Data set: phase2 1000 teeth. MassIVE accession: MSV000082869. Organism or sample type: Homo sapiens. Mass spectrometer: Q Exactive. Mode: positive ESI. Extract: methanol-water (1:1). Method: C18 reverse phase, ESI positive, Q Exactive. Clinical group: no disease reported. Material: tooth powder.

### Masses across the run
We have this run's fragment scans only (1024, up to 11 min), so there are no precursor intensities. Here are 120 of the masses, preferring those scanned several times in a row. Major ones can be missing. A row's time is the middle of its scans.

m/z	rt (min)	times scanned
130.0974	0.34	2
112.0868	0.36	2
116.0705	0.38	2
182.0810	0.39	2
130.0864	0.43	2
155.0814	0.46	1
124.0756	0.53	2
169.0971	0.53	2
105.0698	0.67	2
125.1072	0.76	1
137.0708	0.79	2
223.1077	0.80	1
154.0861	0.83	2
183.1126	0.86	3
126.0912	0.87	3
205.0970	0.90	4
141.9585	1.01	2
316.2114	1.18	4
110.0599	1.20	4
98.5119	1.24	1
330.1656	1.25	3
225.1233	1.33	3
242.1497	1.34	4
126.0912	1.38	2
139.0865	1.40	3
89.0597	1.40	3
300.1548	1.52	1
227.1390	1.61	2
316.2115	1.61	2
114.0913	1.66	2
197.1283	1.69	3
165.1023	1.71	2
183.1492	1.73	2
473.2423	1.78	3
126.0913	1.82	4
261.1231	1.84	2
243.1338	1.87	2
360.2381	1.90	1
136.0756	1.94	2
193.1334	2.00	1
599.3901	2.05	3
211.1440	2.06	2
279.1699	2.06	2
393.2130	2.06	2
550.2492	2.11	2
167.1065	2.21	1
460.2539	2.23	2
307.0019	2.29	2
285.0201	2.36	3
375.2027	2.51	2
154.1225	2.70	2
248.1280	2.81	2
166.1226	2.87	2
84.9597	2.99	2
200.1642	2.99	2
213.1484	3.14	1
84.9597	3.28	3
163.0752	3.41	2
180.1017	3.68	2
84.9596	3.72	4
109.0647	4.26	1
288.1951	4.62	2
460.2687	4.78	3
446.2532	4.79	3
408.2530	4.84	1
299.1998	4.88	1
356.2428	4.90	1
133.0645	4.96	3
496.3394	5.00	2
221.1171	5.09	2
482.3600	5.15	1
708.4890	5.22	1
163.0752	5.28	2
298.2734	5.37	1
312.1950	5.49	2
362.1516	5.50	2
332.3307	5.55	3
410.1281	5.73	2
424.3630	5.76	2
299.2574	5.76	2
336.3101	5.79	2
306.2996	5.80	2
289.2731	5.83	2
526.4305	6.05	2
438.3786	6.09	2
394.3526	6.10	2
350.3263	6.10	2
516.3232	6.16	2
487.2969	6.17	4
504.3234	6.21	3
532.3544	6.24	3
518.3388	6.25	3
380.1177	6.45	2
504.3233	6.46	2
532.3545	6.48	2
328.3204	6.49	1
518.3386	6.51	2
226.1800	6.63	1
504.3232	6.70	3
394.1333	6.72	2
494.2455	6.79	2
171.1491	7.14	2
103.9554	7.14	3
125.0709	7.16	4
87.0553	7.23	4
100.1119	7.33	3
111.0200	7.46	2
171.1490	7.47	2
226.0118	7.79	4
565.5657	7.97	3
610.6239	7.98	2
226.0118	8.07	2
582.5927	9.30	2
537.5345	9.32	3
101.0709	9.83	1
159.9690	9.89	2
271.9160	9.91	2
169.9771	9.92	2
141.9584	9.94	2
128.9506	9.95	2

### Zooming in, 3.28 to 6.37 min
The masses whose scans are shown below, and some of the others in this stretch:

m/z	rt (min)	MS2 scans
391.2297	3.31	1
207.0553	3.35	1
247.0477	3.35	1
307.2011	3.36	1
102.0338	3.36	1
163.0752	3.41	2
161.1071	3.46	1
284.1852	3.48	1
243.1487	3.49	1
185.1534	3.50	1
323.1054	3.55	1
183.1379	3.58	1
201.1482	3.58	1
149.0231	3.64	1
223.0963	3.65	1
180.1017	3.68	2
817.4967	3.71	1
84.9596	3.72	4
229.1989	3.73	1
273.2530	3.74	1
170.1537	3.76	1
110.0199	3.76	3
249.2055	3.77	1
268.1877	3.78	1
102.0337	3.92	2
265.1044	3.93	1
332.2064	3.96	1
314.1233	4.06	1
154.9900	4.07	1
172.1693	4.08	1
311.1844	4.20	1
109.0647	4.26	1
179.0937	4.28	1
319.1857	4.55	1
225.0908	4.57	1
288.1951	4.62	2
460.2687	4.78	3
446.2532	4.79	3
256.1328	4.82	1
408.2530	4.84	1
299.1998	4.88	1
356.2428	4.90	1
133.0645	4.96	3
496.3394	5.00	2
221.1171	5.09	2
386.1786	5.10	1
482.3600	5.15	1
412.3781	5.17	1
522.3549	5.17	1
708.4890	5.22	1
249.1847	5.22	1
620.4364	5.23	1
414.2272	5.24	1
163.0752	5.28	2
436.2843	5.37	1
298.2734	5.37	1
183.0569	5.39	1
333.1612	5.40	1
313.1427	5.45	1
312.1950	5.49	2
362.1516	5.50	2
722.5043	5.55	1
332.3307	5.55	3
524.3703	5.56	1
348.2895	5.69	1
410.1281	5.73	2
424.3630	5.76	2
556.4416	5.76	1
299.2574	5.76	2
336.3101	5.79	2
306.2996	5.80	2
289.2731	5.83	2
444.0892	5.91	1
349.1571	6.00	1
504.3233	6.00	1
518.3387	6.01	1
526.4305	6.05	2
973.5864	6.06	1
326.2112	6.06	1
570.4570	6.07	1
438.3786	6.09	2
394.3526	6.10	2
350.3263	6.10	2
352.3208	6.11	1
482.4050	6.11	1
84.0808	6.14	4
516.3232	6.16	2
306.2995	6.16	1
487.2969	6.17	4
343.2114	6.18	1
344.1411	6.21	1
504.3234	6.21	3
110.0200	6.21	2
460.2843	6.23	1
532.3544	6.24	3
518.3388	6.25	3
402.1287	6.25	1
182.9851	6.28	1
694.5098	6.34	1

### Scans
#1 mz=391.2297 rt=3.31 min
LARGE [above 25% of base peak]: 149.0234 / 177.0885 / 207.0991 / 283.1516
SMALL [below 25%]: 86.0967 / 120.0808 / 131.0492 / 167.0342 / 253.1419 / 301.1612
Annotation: Likely Hexa(methoxymethyl)melamine, COCN(COC)c1nc(N(COC)COC)nc(N(COC)COC)n1 (C15H30N6O6, [M+H]+).
Fragment ions: 86.0967 = C5H12N+; 149.0234 = C8H5O3+; 167.0342 = C8H7O4+; 177.0885 = C7H9N6+; 207.0991 = C8H11N6O+; 283.1516 = C13H21N3O4+•; 301.1612 = C11H21N6O4+ loss of C4H10O2
Possible structures for C15H30N6O6 [M+H]+ (probability): 0.78 Hexa(methoxymethyl)melamine, COCN(COC)c1nc(N(COC)COC)nc(N(COC)COC)n1; 0.22 none of these

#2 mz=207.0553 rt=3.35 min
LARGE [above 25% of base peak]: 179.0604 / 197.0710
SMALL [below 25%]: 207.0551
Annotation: Likely phenazine-1-carboxylic acid, O=C(O)c1cccc2nc3ccccc3nc12 (C13H8N2O2, [M+H-H2O]+).
Fragment ions: 179.0604 = C12H7N2+ loss of CO; 207.0551 = C13H7N2O+ precursor
Possible structures for C13H8N2O2 [M+H-H2O]+ (probability): 0.88 phenazine-1-carboxylic acid, O=C(O)c1cccc2nc3ccccc3nc12; 0.12 none of these

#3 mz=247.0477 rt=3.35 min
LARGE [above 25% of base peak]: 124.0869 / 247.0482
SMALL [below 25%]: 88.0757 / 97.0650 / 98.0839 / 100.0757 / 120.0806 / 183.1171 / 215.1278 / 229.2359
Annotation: The ion is C13H8N2NaO2+. Another ion of the same compound would help confirm this.

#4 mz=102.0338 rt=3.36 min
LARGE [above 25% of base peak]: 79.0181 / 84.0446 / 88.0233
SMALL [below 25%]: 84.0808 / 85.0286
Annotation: No annotation.

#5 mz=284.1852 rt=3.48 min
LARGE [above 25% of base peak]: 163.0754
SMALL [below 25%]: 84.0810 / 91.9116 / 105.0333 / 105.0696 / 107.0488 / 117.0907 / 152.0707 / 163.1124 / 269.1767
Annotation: Tentative composition C15H26NO4+.

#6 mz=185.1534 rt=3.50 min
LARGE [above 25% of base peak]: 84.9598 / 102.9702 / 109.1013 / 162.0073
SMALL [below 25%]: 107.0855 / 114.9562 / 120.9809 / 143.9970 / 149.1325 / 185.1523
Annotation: Likely formula C11H20O2 ([M+H]+, ion C11H21O2+). Some main peaks are unassigned, so the spectrum may be mixed.

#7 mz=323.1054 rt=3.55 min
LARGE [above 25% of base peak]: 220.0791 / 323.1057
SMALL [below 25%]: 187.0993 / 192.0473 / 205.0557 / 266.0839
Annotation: Likely formula C15H18N2O4S ([M+H]+, ion C15H19N2O4S+).
Fragment ions: 192.0473 = C10H10NOS+; 220.0791 = C12H14NOS+; 266.0839 = C13H16NO3S+ loss of C2H3NO; 323.1057 = C15H19N2O4S+ precursor

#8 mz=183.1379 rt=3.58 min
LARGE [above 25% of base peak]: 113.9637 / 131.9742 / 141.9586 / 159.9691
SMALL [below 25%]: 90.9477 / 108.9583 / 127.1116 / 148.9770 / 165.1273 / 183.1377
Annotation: Likely formula C11H18O2 ([M+H]+, ion C11H19O2+). Some main peaks are unassigned, so the spectrum may be mixed.

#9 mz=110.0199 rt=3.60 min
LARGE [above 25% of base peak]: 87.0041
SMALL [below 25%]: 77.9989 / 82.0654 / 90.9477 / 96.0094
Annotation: Reads as inorganic or metal-containing ion. A better scan would help confirm this.

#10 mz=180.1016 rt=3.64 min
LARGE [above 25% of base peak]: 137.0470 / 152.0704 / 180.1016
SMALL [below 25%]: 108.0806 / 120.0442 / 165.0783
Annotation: Tentatively ethyl 4-(methylamino)benzoate, CCOC(=O)c1ccc(NC)cc1 (C10H13NO2, [M+H]+). Likely class: Benzene and substituted derivatives.
Fragment ions: 120.0442 = C7H6NO+ loss of C3H8O; 137.0470 = C7H7NO2+•; 152.0704 = C8H10NO2+ loss of C2H4; 165.0783 = C9H11NO2+•; 180.1016 = C10H14NO2+ precursor
Possible structures for C10H13NO2 [M+H]+ (probability): 0.54 ethyl 4-(methylamino)benzoate, CCOC(=O)c1ccc(NC)cc1; 0.46 none of these

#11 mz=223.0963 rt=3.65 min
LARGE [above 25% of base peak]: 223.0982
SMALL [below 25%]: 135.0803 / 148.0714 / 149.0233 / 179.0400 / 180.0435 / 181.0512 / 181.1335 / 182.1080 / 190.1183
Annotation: By mass alone: 135.0803 C9H11O+.

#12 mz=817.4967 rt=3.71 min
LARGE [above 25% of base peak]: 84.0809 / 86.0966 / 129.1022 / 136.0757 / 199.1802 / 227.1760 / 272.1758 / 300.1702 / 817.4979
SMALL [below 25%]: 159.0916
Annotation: Tentative composition C44H65N8O7+.
Fragment ions: 84.0809 = C5H10N+; 86.0966 = C5H12N+; 129.1022 = C6H13N2O+; 136.0757 = C8H10NO+; 159.0916 = C10H11N2+; 199.1802 = C11H23N2O+; 227.1760 = C12H23N2O2+; 272.1758 = C16H22N3O+; 300.1702 = C17H22N3O2+; 817.4979 = C44H65N8O7+ precursor

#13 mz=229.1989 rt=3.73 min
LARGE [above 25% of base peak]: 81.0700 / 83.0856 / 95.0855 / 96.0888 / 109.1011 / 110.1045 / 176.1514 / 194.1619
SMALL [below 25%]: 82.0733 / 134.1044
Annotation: The ion is C13H26NO2+. What was isolated is the M+1 isotope of that ion.

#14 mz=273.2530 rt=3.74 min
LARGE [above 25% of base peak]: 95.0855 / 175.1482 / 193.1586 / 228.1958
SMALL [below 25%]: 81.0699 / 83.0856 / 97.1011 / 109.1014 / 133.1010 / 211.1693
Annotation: Neutral losses: C2H7N to 228.1958. By mass alone: 97.1011 C7H13+, 83.0856 C6H11+.

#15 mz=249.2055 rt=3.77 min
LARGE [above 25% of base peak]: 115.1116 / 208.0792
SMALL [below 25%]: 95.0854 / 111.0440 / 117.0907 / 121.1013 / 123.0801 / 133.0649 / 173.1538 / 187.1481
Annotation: Likely formula C13H28O4 ([M+H]+, ion C13H29O4+).

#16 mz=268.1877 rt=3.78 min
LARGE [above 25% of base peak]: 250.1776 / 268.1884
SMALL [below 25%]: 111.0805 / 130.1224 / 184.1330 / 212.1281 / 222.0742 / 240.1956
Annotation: Candidate ion formulas, none certain: C13H27NNaO3+, score 0.31. Neutral losses: H2O to 250.1776.

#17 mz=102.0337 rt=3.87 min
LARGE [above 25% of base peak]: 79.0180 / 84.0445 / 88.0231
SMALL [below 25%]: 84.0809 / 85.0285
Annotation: Tentative composition C7H4N+. Another ion of the same compound would help confirm this. Some main peaks are unassigned, so the spectrum may be mixed.

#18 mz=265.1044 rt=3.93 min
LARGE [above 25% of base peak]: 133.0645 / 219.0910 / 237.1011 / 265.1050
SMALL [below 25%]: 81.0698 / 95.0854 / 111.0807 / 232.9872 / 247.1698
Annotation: The ion is C12H18NaO5+. Another ion of the same compound would help confirm this.

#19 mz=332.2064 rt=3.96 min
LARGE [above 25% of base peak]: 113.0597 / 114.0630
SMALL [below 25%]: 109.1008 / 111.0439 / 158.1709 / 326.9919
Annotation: Likely formula C16H26O6 ([M+NH4]+, ion C16H30NO6+). A better scan would help confirm this.
Fragment ions: 113.0597 = C6H9O2+

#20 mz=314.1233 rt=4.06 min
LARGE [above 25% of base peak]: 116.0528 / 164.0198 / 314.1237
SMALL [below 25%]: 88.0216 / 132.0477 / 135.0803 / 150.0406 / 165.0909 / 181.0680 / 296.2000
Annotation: Candidate ion formulas, none certain: C15H24NO2S2+, score 0.52. If right, neutral C15H23NO2S2, [M+H]+. If C15H24NO2S2+: fragments: 165.0909 C10H13O2+, 164.0198 C5H10NOS2+, 150.0406 C5H12NS2+, 135.0803 C9H11O+, 132.0477 C5H10NOS+, 116.0528 C5H10NS+, 88.0216 C3H6NS+.

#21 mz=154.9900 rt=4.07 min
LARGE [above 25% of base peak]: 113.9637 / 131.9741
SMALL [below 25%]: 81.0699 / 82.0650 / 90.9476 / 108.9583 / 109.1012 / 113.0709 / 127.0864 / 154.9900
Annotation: Reads as inorganic or metal-containing ion.

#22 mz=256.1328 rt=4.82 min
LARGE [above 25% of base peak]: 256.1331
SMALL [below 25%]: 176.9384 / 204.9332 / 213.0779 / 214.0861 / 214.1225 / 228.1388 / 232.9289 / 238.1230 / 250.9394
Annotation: Likely formula C16H17NO2 ([M+H]+, ion C16H18NO2+).
Fragment ions: 213.0779 = C13H11NO2+•; 214.0861 = C13H12NO2+ loss of C3H6; 214.1225 = C14H16NO+ loss of C2H2O; 228.1388 = C15H18NO+ loss of CO; 238.1230 = C16H16NO+ loss of H2O; 256.1331 = C16H18NO2+ precursor

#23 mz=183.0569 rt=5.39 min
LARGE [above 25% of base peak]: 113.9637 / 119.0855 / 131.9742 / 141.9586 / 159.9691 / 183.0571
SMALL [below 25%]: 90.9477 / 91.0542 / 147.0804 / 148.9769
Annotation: Neutral losses: HCl to 147.0804. By mass alone: 119.0855 C9H11+, 91.0542 C7H7+.

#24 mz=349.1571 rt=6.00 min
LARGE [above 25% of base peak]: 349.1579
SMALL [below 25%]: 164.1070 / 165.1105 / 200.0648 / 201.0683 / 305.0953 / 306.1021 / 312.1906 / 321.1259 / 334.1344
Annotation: Candidate ion formulas, none certain: C18H25N2O3S+, score 0.43. Neutral losses: C2H4 to 321.1259. By mass alone: 164.1070 C10H14NO+.

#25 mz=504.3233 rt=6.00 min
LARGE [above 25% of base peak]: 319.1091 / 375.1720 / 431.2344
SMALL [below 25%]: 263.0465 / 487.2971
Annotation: Tentatively CC(C)(C)c1cc2c(c(C(C)(C)C)c1)OP(=O)(O)Oc1c(cc(C(C)(C)C)cc1C(C)(C)C)C2 (C29H43O4P, [M+NH4]+).
Fragment ions: 263.0465 = C13H12O4P+; 319.1091 = C17H20O4P+; 375.1720 = C21H28O4P+; 431.2344 = C25H36O4P+ loss of C4H11N; 487.2971 = C29H44O4P+ loss of NH3
Possible structures for C29H43O4P [M+NH4]+ (probability): 0.63 CC(C)(C)c1cc2c(c(C(C)(C)C)c1)OP(=O)(O)Oc1c(cc(C(C)(C)C)cc1C(C)(C)C)C2; 0.37 none of these

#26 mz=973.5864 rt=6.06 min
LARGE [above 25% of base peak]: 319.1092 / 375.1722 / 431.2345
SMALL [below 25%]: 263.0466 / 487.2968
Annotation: Elutes with scan 25, and together they fit one molecule, C29H43O4P, as [M+NH4]+ there and [2M+H]+ here. That would make the ion C58H87O8P2+.
Fragment ions: 263.0466 = C13H12O4P+; 319.1092 = C17H20O4P+; 375.1722 = C21H28O4P+; 431.2345 = C25H36O4P+

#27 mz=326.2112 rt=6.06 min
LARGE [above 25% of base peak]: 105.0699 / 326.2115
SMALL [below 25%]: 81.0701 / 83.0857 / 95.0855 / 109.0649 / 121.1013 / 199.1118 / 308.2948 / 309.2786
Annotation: Tentative composition C21H28NO2+.
Fragment ions: 81.0701 = C6H9+; 83.0857 = C6H11+; 95.0855 = C7H11+; 105.0699 = C8H9+; 109.0649 = C7H9O+; 121.1013 = C9H13+; 199.1118 = C14H15O+; 326.2115 = C21H28NO2+ precursor

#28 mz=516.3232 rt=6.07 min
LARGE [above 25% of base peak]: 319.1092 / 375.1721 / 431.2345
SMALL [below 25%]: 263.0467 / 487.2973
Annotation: Tentative composition C32H42N3O3+. A better scan would help confirm this.
Fragment ions: 319.1092 = C19H15N2O3+; 375.1721 = C23H23N2O3+; 431.2345 = C27H31N2O3+ loss of C5H11N; 487.2973 = C31H39N2O3+ loss of CH3N

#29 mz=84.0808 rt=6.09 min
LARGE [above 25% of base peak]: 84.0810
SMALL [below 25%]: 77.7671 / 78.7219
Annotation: The ion is C5H10N+. A better scan would help confirm this.

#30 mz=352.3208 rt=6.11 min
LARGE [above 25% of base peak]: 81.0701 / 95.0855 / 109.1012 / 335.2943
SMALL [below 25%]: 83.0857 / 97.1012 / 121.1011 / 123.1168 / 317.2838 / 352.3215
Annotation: A weak lead: FA 22:3, C22H38O2, [M+NH4]+.
Fragment ions: 81.0701 = C6H9+; 83.0857 = C6H11+; 95.0855 = C7H11+; 97.1012 = C7H13+; 109.1012 = C8H13+; 121.1011 = C9H13+; 123.1168 = C9H15+; 317.2838 = C22H37O+ loss of H2O + NH3; 335.2943 = C22H39O2+ loss of NH3; 352.3215 = C22H42NO2+ precursor

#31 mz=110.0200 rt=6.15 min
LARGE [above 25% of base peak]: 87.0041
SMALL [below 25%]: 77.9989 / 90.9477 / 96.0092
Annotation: Reads as inorganic or metal-containing ion.

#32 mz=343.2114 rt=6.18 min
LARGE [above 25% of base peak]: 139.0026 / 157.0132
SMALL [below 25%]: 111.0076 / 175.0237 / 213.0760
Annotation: Tentatively tributyl (Z)-prop-1-ene-1,2,3-tricarboxylate, CCCCOC(=O)C=C(CC(=O)OCCCC)C(=O)OCCCC or a related isomer (C18H30O6, [M+H]+).
Fragment ions: 111.0076 = C5H3O3+; 157.0132 = C6H5O5+; 175.0237 = C6H7O6+

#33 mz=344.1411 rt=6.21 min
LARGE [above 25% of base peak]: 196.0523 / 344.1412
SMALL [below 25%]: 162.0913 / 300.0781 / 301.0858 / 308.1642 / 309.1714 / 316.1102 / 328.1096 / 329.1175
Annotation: Tentative composition C20H23ClNO2+. Another ion of the same compound would help confirm this.
Fragment ions: 162.0913 = C10H12NO+; 196.0523 = C10H11ClNO+; 300.0781 = C17H15ClNO2+ loss of C3H8; 301.0858 = C17H16ClNO2+•; 308.1642 = C20H22NO2+ loss of HCl; 316.1102 = C18H19ClNO2+ loss of C2H4; 328.1096 = C19H19ClNO2+ loss of CH4; 329.1175 = C19H20ClNO2+•; 344.1412 = C20H23ClNO2+ precursor

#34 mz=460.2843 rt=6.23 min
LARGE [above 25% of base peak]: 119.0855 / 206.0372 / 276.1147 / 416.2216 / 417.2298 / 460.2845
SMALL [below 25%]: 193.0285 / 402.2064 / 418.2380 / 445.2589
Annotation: Candidate ion formulas, none certain: C30H38NO3+, score 0.82. If right, neutral C30H37NO3, [M+H]+. If C30H38NO3+: assigned product ions: 418.2380 C27H32NO3+, 416.2216 C27H30NO3+, 402.2064 C26H28NO3+, 119.0855 C9H11+. Neutral losses: C3H6 to 418.2380.

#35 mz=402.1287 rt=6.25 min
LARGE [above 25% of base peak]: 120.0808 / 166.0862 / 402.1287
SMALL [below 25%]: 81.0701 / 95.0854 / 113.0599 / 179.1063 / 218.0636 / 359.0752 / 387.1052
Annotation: Candidate ion formulas, none certain: C19H20N3O7+, score 0.84. If right, neutral C19H19N3O7, [M+H]+. If C19H20N3O7+: assigned ions: 179.1063 C11H15O2+, 166.0862 C9H12NO2+, 120.0808 C8H10N+, 113.0599 C6H9O2+.

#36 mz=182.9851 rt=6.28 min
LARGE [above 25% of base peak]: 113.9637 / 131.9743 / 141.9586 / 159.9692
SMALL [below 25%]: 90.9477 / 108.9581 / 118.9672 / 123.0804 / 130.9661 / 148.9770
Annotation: Reads as inorganic or metal-containing ion.

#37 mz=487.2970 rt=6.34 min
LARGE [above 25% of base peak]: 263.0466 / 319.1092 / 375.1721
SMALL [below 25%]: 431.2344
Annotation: Tentatively CC(C)(C)c1cc2c(c(C(C)(C)C)c1)OP(=O)(O)Oc1c(cc(C(C)(C)C)cc1C(C)(C)C)C2 (C29H43O4P, [M+H]+).
Fragment ions: 263.0466 = C13H12O4P+; 319.1092 = C17H20O4P+; 375.1721 = C21H28O4P+; 431.2344 = C25H36O4P+ loss of C4H8
Possible structures for C29H43O4P [M+H]+ (probability): 0.54 CC(C)(C)c1cc2c(c(C(C)(C)C)c1)OP(=O)(O)Oc1c(cc(C(C)(C)C)cc1C(C)(C)C)C2; 0.04 CC(C)(C)c1ccc2c(C(C)(C)C)c1Cc1c(C(C)(C)C)ccc(c1C(C)(C)C)OP(=O)(O)O2; 0.04 COP1(=O)Oc2c(cc(C(C)(C)C)cc2C(C)(C)C)-c2cc(C(C)(C)C)cc(C(C)(C)C)c2O1; 0.04 CC(C)(C)c1cc2c(c(C(C)(C)C)c1)Cc1c(cc(C(C)(C)C)cc1C(C)(C)C)OP(=O)(O)O2; 0.34 none of these

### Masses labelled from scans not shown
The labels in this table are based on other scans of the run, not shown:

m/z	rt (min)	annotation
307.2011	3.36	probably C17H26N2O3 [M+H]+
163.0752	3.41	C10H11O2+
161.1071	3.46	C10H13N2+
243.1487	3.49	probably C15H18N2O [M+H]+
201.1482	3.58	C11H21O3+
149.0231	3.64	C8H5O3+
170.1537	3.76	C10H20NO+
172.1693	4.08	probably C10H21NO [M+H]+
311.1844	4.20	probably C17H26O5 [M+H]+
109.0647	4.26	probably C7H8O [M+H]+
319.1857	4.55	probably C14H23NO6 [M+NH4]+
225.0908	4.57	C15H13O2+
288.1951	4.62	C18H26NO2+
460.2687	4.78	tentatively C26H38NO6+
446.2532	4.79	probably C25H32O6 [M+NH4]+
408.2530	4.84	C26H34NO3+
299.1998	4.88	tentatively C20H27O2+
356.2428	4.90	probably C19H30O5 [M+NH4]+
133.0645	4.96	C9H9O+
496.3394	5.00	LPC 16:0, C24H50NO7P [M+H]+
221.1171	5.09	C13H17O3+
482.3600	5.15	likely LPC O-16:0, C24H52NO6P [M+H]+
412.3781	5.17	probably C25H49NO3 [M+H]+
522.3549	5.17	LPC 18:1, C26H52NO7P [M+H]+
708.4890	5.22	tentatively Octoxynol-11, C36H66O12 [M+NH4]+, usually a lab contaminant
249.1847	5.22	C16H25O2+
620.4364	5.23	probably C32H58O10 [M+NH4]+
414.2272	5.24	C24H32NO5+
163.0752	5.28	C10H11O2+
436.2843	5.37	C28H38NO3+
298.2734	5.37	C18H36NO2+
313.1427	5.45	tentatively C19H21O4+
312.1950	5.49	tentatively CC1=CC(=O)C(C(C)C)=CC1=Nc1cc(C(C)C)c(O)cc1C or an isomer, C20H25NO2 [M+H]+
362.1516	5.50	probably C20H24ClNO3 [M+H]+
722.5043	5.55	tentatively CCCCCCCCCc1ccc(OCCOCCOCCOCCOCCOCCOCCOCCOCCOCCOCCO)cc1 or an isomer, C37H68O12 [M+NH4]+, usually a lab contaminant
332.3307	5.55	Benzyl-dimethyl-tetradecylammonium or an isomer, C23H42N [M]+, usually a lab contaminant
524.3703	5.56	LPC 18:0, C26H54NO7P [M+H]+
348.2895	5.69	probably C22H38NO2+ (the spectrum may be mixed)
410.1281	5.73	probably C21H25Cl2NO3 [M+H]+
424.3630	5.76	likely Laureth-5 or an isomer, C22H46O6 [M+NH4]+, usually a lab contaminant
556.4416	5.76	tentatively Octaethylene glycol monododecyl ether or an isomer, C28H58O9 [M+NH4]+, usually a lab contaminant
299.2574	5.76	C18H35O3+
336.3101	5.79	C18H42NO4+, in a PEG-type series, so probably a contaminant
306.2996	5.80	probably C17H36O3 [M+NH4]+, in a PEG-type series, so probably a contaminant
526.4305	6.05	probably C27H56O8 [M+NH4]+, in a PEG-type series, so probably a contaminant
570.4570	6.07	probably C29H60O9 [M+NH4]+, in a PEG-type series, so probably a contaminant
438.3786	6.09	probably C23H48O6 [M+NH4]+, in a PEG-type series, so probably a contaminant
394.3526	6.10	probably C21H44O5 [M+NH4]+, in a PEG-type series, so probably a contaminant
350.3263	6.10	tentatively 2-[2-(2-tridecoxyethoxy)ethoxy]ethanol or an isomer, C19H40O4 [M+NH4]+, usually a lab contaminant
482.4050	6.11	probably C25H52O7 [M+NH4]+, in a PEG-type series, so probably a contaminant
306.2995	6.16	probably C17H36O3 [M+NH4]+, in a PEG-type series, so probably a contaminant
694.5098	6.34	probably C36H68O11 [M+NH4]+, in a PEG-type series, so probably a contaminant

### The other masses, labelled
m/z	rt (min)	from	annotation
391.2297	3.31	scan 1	likely Hexa(methoxymethyl)melamine, C15H30N6O6 [M+H]+, usually a lab contaminant
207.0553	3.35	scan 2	likely phenazine-1-carboxylic acid, C13H8N2O2 [M+H-H2O]+
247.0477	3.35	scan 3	probably C13H8N2NaO2+
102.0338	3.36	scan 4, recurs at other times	unknown (perhaps background, or a peak's tail)
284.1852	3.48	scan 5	tentatively C15H26NO4+
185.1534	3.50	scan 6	probably C11H20O2 [M+H]+ (the spectrum may be mixed)
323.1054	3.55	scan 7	probably C15H18N2O4S [M+H]+
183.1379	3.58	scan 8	probably C11H18O2 [M+H]+ (the spectrum may be mixed)
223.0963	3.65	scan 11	unknown
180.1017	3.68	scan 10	tentatively ethyl 4-(methylamino)benzoate, C10H13NO2 [M+H]+
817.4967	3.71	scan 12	tentatively C44H65N8O7+
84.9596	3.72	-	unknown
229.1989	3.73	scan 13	perhaps an isotope peak of C13H26NO2+
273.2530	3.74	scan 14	unknown
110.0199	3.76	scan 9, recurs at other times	probably an inorganic or metal-containing ion (perhaps background, or a peak's tail)
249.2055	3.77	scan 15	probably C13H28O4 [M+H]+
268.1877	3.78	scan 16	unknown
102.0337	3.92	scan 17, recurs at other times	tentatively C7H4N+ (the spectrum may be mixed) (perhaps background, or a peak's tail)
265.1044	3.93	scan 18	probably C12H18NaO5+
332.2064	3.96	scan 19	probably C16H26O6 [M+NH4]+
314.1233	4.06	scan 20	unknown
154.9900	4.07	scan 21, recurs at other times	probably an inorganic or metal-containing ion (perhaps background, or a peak's tail)
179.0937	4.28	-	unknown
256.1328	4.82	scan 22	probably C16H17NO2 [M+H]+
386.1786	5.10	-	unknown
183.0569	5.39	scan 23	unknown
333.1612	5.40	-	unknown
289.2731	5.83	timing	probably [M+H]+ of the molecule that gives 306.2996 (C17H36O3), in a PEG-type series, so probably a contaminant
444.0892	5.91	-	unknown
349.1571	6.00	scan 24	unknown
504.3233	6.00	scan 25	tentatively CC(C)(C)c1cc2c(c(C(C)(C)C)c1)OP(=O)(O)Oc1c(cc(C(C)(C)C)cc1C(C)(C)C)C2, C29H43O4P [M+NH4]+, usually a lab contaminant
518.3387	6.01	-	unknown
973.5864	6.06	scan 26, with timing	probably [2M+H]+ of the molecule that gives 504.3233 (C29H43O4P), usually a lab contaminant
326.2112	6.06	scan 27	tentatively C21H28NO2+
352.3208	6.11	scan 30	tentatively FA 22:3, C22H38O2 [M+NH4]+
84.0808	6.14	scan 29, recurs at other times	probably C5H10N+ (perhaps background, or a peak's tail)
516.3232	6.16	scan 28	tentatively C32H42N3O3+
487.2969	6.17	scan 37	tentatively CC(C)(C)c1cc2c(c(C(C)(C)C)c1)OP(=O)(O)Oc1c(cc(C(C)(C)C)cc1C(C)(C)C)C2, C29H43O4P [M+H]+, usually a lab contaminant
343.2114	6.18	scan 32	tentatively tributyl (Z)-prop-1-ene-1,2,3-tricarboxylate or an isomer, C18H30O6 [M+H]+, usually a lab contaminant
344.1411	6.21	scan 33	tentatively C20H23ClNO2+
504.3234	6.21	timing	probably [M+NH4]+ of the molecule that gives 487.2969 (C29H43O4P), usually a lab contaminant
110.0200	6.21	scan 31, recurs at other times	probably an inorganic or metal-containing ion (perhaps background, or a peak's tail)
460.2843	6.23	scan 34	unknown
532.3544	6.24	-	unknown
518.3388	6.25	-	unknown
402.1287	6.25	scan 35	unknown
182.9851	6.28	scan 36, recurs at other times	probably an inorganic or metal-containing ion (perhaps background, or a peak's tail)

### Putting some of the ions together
- At 5.80 min, 2 masses probably come from one molecule, C17H36O3, in a PEG-type series, so probably a contaminant: 306.2996 [M+NH4]+ and 289.2731 [M+H]+.
- At 6.00 min, 2 masses probably come from one molecule, tentatively CC(C)(C)c1cc2c(c(C(C)(C)C)c1)OP(=O)(O)Oc1c(cc(C(C)(C)C)cc1C(C)(C)C)C2 (C29H43O4P), usually a lab contaminant: 504.3233 [M+NH4]+ and 973.5864 [2M+H]+.
- At 6.17 min, 2 masses probably come from one molecule, tentatively CC(C)(C)c1cc2c(c(C(C)(C)C)c1)OP(=O)(O)Oc1c(cc(C(C)(C)C)cc1C(C)(C)C)C2 (C29H43O4P), usually a lab contaminant: 487.2969 [M+H]+ and 504.3234 [M+NH4]+.